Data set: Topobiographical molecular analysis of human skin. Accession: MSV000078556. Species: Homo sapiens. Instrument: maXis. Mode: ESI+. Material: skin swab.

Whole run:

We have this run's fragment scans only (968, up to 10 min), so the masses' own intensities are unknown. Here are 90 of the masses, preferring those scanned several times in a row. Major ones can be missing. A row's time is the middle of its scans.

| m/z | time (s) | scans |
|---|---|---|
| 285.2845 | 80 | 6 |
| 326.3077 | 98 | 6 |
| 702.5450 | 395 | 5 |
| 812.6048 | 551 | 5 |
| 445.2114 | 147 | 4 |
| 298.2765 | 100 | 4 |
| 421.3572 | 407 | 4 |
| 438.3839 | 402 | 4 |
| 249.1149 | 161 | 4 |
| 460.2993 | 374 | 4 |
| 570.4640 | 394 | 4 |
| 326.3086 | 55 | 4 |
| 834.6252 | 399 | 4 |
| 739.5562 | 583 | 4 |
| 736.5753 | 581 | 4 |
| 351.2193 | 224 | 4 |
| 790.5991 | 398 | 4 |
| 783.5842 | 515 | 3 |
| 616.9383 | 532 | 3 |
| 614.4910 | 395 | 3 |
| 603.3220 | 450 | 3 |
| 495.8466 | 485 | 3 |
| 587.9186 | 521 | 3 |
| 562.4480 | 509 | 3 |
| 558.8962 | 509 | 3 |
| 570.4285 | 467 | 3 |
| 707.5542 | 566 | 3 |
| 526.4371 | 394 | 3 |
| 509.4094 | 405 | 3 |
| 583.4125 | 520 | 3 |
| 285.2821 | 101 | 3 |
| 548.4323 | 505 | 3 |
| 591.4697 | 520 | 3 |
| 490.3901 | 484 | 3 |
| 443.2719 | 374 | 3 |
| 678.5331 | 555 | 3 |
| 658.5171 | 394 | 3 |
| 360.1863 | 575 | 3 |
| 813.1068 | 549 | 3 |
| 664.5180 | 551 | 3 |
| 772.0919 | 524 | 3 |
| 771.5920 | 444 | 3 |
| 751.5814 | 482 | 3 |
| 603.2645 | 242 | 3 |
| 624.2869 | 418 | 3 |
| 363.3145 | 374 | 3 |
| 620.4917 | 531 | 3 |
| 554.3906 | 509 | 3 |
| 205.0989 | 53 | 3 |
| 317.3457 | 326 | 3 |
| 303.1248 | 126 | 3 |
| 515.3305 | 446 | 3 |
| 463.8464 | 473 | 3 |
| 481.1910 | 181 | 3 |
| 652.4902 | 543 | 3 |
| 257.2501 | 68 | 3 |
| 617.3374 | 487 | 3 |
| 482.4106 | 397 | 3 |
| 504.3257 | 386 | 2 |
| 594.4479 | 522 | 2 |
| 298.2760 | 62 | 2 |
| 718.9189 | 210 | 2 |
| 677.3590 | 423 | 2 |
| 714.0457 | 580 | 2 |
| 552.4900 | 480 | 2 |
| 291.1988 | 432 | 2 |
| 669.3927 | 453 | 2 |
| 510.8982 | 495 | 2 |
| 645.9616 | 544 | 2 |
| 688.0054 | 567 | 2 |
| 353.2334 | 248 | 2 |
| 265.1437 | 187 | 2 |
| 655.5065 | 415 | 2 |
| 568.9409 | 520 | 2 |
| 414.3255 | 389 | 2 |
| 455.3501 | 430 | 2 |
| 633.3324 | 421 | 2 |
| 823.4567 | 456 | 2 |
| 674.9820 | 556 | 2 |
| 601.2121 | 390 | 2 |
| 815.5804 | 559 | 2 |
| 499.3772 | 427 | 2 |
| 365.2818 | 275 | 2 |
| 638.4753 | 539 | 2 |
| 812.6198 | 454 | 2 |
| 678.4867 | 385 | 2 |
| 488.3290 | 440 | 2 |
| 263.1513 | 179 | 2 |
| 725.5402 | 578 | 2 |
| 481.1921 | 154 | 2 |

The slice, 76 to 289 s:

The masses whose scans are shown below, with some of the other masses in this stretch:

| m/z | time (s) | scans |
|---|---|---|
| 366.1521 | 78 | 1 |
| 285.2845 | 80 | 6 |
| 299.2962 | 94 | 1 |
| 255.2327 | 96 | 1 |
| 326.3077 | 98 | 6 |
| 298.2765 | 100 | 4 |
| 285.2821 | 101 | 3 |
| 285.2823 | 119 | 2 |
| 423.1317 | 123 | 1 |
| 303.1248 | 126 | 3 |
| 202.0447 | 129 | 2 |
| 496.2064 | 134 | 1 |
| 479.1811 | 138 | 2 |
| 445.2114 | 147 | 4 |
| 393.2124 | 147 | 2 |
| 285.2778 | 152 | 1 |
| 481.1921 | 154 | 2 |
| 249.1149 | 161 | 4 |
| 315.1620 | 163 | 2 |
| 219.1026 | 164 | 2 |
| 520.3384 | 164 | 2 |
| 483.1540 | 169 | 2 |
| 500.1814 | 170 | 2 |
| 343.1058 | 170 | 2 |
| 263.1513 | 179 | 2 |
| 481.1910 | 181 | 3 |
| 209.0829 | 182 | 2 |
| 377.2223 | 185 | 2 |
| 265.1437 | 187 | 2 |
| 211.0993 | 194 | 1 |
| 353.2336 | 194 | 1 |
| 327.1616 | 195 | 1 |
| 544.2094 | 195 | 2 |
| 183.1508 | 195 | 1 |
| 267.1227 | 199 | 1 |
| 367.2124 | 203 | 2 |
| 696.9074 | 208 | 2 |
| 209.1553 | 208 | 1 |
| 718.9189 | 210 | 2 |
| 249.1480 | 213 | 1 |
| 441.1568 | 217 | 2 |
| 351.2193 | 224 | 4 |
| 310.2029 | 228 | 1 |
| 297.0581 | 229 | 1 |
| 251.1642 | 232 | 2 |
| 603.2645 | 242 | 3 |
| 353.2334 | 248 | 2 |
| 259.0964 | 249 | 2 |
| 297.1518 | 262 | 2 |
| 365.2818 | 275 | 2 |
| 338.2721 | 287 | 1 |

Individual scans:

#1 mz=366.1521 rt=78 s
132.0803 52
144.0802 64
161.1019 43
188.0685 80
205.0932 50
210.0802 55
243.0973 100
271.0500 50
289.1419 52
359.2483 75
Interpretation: Ion formula probably C16H25NNaO7+. This ion alone may not settle the call.
Annotated peaks: 132.0803: C9H10N+ | 144.0802: C10H10N+ | 289.1419: C15H22NaO4+ (loss of CH3NO3)

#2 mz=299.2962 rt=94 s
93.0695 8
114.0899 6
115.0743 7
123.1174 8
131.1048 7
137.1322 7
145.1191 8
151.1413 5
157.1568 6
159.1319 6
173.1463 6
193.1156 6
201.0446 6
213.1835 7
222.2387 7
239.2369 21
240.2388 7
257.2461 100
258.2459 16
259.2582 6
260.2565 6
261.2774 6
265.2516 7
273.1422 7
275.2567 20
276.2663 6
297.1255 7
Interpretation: [M+H]+ of C19H38O2; a weak lead is Isopropyl palmitate, CCCCCCCCCCCCCCCC(=O)OC(C)C or something close to it.
Structure candidates for C19H38O2 [M+H]+, most likely first: Isopropyl palmitate, CCCCCCCCCCCCCCCC(=O)OC(C)C (0.33) | undecyl octanoate, CCCCCCCCCCCOC(=O)CCCCCCC (0.07) | dodecyl heptanoate, CCCCCCCCCCCCOC(=O)CCCCCC (0.07) | propan-2-yl 4,8,12-trimethyltridecanoate, CC(C)CCCC(C)CCCC(C)CCC(=O)OC(C)C (0.03) | other (0.50)
Annotated peaks: 93.0695: C7H9+ | 115.0743: C6H11O2+ | 123.1174: C9H15+ | 131.1048: C7H15O2+ | 137.1322: C10H17+ | 157.1568: C10H21O+ | 213.1835: C13H25O2+ (loss of C6H14) | 239.2369: C16H31O+ (loss of C3H8O) | 257.2461: C16H33O2+ (loss of C3H6) | 265.2516: C18H33O+

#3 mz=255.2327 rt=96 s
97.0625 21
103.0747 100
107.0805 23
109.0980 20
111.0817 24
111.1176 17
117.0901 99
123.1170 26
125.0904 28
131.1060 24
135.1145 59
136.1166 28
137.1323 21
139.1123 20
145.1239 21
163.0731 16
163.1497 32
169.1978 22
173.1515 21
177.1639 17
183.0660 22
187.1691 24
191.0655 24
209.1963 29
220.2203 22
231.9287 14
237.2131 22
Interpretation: Likely formula C16H30O2 ([M+H]+, ion C16H31O2+).
Structure candidates for C16H30O2 [M+H]+, most likely first: Citronellyl hexanoate, CCCCCC(=O)OCCC(C)CCC=C(C)C (0.20) | other (0.80)
Annotated peaks: 97.0625: C6H9O+ | 103.0747: C5H11O2+ | 111.0817: C7H11O+ | 111.1176: C8H15+ | 117.0901: C6H13O2+ | 123.1170: C9H15+ | 131.1060: C7H15O2+ | 135.1145: C10H15+ | 137.1323: C10H17+ | 139.1123: C9H15O+ | 173.1515: C10H21O2+ (loss of C6H10) | 177.1639: C13H21+ | 187.1691: C11H23O2+ (loss of C5H8)

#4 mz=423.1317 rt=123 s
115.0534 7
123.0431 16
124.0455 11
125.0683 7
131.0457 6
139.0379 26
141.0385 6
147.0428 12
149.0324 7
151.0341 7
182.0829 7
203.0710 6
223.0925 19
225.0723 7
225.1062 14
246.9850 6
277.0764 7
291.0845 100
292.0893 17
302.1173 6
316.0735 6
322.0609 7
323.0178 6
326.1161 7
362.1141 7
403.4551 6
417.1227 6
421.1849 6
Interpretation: Likely formula C20H22O10 ([M+H]+, ion C20H23O10+). Class: Flavonoids.
Structure candidates for C20H22O10 [M+H]+, most likely first: OCC1OC(Oc2cc(O)c3c(c2)OC(c2ccc(O)c(O)c2)C(O)C3)C(O)C1O (0.15) | OCC1OC(OC2Cc3c(O)cc(O)cc3OC2c2ccc(O)c(O)c2)C(O)C1O (0.10) | Oc1ccc(C2Oc3cc(OC4OCC(O)C(O)C4O)cc(O)c3CC2O)cc1O (0.10) | Oc1cc(O)c2c(c1)OC(c1ccc(O)c(O)c1)C(OC1OCC(O)C(O)C1O)C2 (0.06) | other (0.59)
Annotated peaks: 115.0534: C9H7+ | 123.0431: C7H7O2+ | 139.0379: C7H7O3+ | 141.0385: C3H9O6+ | 147.0428: C9H7O2+ | 203.0710: C12H11O3+ | 225.0723: C11H13O5+ | 291.0845: C15H15O6+

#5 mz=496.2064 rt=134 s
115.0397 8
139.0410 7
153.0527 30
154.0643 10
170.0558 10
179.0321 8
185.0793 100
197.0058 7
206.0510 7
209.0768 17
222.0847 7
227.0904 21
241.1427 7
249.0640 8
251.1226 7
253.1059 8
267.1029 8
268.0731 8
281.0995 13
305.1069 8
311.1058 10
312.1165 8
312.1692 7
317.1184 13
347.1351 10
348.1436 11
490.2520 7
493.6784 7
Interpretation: Likely formula C20H30O13 ([M+NH4]+, ion C20H34NO13+).
Structure candidates for C20H30O13 [M+NH4]+, most likely first: COc1cc(OC2OC(COC3OCC(O)C(O)C3O)C(O)C(O)C2O)cc(OC)c1OC (0.14) | COc1cc(OC2OC(COC3OC(CO)C(O)C3O)C(O)C(O)C2O)cc(OC)c1OC (0.07) | Kelampayoside A, COc1cc(OC2OC(COC3OCC(O)(CO)C3O)C(O)C(O)C2O)cc(OC)c1OC (0.06) | other (0.73)
Annotated peaks: 115.0397: C5H7O3+ | 153.0527: C8H9O3+ | 154.0643: C11H8N+ | 179.0321: C9H7O4+ | 185.0793: C9H13O4+ | 197.0058: C8H5O6+ | 227.0904: C11H15O5+ | 241.1427: C13H21O4+ | 253.1059: C13H17O5+ | 268.0731: C19H10NO+ | 305.1069: C9H21O11+ | 317.1184: C14H21O8+ | 348.1436: C18H22NO6+

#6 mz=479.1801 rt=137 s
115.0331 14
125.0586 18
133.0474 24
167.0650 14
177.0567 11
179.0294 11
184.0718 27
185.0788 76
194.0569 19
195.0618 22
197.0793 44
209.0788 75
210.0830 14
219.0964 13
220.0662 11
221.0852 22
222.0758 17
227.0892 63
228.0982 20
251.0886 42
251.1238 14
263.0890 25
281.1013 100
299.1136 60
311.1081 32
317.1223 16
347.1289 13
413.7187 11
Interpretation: Appears at about the same time as scan 5, and the two masses fit one molecule, C20H30O13, as [M+NH4]+ there and [M+H]+ here. Likely Kelampayoside A, COc1cc(OC2OC(COC3OCC(O)(CO)C3O)C(O)C(O)C2O)cc(OC)c1OC or a close isomer (C20H30O13, [M+H]+). Class: Organooxygen compounds.
Structure candidates for C20H30O13 [M+H]+, most likely first: Kelampayoside A, COc1cc(OC2OC(COC3OCC(O)(CO)C3O)C(O)C(O)C2O)cc(OC)c1OC (0.23) | COc1cc(OC2OC(COC3OCC(O)C(O)C3O)C(O)C(O)C2O)cc(OC)c1OC (0.03) | other (0.74)
Annotated peaks: 125.0586: C7H9O2+ | 133.0474: C5H9O4+ | 185.0788: C9H13O4+ | 195.0618: C10H11O4+ | 197.0793: C10H13O4+ | 209.0788: C11H13O4+ | 227.0892: C11H15O5+ | 251.0886: C13H15O5+ | 251.1238: C14H19O4+ | 263.0890: C14H15O5+ | 281.1013: C14H17O6+ | 299.1136: C14H19O7+ | 311.1081: C15H19O7+ | 317.1223: C14H21O8+ | 347.1289: C15H23O9+

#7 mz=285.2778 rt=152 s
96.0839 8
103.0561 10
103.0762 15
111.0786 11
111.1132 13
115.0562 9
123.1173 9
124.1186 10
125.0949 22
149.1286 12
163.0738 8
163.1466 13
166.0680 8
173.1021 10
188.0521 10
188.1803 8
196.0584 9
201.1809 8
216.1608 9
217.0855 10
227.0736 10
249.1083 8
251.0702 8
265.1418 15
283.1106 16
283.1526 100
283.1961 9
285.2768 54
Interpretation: Ion formula probably C18H37O2+. A better scan would help confirm this. Some main peaks are unassigned, so the spectrum may be mixed.

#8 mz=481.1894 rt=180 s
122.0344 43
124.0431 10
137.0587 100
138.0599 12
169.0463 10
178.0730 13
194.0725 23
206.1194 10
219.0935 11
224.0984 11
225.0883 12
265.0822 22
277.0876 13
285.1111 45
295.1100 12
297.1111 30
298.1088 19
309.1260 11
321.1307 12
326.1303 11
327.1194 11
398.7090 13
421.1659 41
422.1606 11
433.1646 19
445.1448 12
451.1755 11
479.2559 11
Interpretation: Ion formula probably C27H29O8+. A better scan would help confirm this.
Annotated peaks: 137.0587: C8H9O2+ | 225.0883: C15H13O2+ | 265.0822: C17H13O3+ | 285.1111: C17H17O4+ | 297.1111: C18H17O4+ | 321.1307: C17H21O6+ | 327.1194: C19H19O5+ | 421.1659: C25H25O6+ (loss of C2H4O2) | 433.1646: C26H25O6+ (loss of CH4O2) | 451.1755: C26H27O7+ (loss of CH2O)

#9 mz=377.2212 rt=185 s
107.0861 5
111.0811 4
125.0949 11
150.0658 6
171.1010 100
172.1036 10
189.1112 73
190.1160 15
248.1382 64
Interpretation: Ion formula probably C18H33O8+.
Annotated peaks: 107.0861: C8H11+ | 111.0811: C7H11O+ | 125.0949: C8H13O+ | 171.1010: C9H15O3+ | 189.1112: C9H17O4+

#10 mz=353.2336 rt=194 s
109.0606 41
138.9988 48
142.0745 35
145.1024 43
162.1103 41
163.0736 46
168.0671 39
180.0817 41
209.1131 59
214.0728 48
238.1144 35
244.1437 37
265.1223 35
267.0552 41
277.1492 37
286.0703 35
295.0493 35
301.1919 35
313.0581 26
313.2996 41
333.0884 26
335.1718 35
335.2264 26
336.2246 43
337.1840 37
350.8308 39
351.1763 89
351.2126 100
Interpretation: Ion formula probably C20H33O5+. A better scan would help confirm this.

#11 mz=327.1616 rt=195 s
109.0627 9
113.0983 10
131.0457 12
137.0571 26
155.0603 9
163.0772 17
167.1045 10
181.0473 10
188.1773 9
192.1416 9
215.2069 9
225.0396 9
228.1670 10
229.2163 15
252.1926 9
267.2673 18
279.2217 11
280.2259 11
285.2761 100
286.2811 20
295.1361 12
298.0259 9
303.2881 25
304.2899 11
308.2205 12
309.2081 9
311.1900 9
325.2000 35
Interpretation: Ion formula probably C20H23O4+. A better scan would help confirm this. Some main peaks are unassigned, so the spectrum may be mixed.

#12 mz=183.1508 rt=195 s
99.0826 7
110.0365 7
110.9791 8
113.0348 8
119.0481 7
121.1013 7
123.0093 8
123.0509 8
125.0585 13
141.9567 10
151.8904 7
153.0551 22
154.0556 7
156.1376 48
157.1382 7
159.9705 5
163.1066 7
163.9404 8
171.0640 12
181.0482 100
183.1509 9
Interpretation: Ion formula probably C10H19N2O+. A better scan would help confirm this. Some main peaks are unassigned, so the spectrum may be mixed.

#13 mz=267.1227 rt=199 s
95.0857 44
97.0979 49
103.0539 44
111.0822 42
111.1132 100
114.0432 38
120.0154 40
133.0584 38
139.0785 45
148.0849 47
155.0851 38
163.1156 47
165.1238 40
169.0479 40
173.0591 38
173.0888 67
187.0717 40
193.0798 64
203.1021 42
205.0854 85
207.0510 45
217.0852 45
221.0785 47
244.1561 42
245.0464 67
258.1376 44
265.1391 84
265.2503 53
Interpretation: Ion formula probably C14H19O5+. A better scan would help confirm this.

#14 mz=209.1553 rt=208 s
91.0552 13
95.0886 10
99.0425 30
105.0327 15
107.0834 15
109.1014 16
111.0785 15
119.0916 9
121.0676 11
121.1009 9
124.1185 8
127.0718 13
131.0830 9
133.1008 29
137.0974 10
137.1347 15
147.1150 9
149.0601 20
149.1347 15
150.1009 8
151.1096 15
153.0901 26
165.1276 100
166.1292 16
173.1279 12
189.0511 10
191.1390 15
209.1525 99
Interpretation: Ion formula probably C13H21O2+.
Structure candidates for C13H20O2 [M+H]+, most likely first: CC1CC=C2C(C)(C)CC(=O)CC2(C)O1 (0.10) | CC1=CC(=O)CC(C)(C)C1C=CC(C)O (0.06) | CC1=CC(=O)CC(C)(C)C1=CCC(C)O (0.04) | other (0.80)
Annotated peaks: 91.0552: C7H7+ | 99.0425: C5H7O2+ | 105.0327: C7H5O+ | 107.0834: C8H11+ | 109.1014: C8H13+ | 111.0785: C7H11O+ (loss of C6H10O) | 121.1009: C9H13+ (loss of C4H8O2) | 131.0830: C10H11+ | 133.1008: C10H13+ (loss of C3H8O2) | 147.1150: C11H15+ (loss of C2H6O2) | 151.1096: C10H15O+ (loss of C3H6O) | 153.0901: C9H13O2+ (loss of C4H8) | 165.1276: C11H17O+ (loss of C2H4O) | 209.1525: C13H21O2+ (precursor)

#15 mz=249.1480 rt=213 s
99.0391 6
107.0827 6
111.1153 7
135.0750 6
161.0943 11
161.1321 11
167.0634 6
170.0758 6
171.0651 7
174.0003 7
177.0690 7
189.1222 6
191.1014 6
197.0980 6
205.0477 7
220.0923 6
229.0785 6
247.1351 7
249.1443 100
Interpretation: Ion formula probably C15H21O3+.

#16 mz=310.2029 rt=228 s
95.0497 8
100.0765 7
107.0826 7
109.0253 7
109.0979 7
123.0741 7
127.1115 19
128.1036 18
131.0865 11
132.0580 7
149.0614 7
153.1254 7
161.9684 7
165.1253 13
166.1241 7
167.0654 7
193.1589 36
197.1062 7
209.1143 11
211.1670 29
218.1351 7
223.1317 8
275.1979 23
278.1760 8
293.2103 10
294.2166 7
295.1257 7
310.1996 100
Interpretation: Ion formula probably C17H28NO4+.

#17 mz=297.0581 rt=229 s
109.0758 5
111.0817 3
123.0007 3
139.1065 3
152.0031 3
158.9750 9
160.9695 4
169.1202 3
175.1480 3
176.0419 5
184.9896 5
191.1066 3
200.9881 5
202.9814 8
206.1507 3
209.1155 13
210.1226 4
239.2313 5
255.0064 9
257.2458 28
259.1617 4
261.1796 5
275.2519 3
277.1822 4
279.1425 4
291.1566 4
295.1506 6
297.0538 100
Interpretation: Ion formula probably C14H15Cl2N2O+.

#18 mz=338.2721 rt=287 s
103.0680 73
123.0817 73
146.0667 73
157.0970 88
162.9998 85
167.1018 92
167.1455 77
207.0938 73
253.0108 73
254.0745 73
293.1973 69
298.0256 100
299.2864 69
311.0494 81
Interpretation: Ion formula probably C20H36NO3+. A better scan would help confirm this.

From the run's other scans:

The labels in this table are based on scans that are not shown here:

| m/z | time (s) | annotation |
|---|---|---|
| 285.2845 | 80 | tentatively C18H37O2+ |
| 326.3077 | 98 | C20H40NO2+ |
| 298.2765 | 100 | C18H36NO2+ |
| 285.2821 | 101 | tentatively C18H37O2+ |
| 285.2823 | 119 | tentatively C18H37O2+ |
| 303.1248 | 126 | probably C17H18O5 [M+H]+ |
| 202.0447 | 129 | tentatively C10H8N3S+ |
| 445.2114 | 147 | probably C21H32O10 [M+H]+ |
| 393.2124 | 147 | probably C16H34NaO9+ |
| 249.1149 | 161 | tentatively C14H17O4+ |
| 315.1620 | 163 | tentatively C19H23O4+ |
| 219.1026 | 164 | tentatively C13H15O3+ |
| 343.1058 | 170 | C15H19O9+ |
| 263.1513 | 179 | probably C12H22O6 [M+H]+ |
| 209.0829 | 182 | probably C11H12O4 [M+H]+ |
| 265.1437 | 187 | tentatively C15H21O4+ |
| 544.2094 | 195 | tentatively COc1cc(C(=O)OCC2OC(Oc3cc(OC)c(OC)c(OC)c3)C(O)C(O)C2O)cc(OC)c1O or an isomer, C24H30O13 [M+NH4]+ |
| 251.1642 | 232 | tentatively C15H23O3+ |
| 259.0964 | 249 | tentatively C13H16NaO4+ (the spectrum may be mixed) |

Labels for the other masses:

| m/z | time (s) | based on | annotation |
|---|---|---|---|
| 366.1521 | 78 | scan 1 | tentatively C16H25NNaO7+ |
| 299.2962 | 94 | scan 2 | tentatively Isopropyl palmitate or an isomer, C19H38O2 [M+H]+, usually a lab contaminant |
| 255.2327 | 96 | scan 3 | probably C16H30O2 [M+H]+ |
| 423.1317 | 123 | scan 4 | probably C20H22O10 [M+H]+ |
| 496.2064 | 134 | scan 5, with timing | probably [M+NH4]+ of the molecule that gives 479.1811 (likely Kelampayoside A or an isomer) |
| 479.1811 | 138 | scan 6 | likely Kelampayoside A or an isomer, C20H30O13 [M+H]+ |
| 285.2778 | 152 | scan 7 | tentatively C18H37O2+ (the spectrum may be mixed) |
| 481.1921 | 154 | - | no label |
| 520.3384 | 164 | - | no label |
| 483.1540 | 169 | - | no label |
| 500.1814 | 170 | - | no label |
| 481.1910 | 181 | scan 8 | tentatively C27H29O8+ |
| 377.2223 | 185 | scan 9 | tentatively C18H33O8+ |
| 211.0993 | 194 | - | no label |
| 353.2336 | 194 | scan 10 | tentatively C20H33O5+ |
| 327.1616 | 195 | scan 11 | tentatively C20H23O4+ (the spectrum may be mixed) |
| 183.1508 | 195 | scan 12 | tentatively C10H19N2O+ (the spectrum may be mixed) |
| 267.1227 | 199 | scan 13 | tentatively C14H19O5+ |
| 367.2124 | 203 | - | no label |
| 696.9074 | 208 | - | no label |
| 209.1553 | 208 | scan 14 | tentatively C13H21O2+ |
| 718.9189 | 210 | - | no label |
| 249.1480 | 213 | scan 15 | tentatively C15H21O3+ |
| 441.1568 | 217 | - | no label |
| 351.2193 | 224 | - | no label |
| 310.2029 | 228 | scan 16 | tentatively C17H28NO4+ |
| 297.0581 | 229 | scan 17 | tentatively C14H15Cl2N2O+ |
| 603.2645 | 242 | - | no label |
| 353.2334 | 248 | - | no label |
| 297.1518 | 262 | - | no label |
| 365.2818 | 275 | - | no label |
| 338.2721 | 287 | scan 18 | tentatively C20H36NO3+ |

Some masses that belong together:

- At 138 s, 2 masses probably come from one molecule, likely Kelampayoside A or an isomer (C20H30O13): 479.1811 [M+H]+ and 496.2064 [M+NH4]+.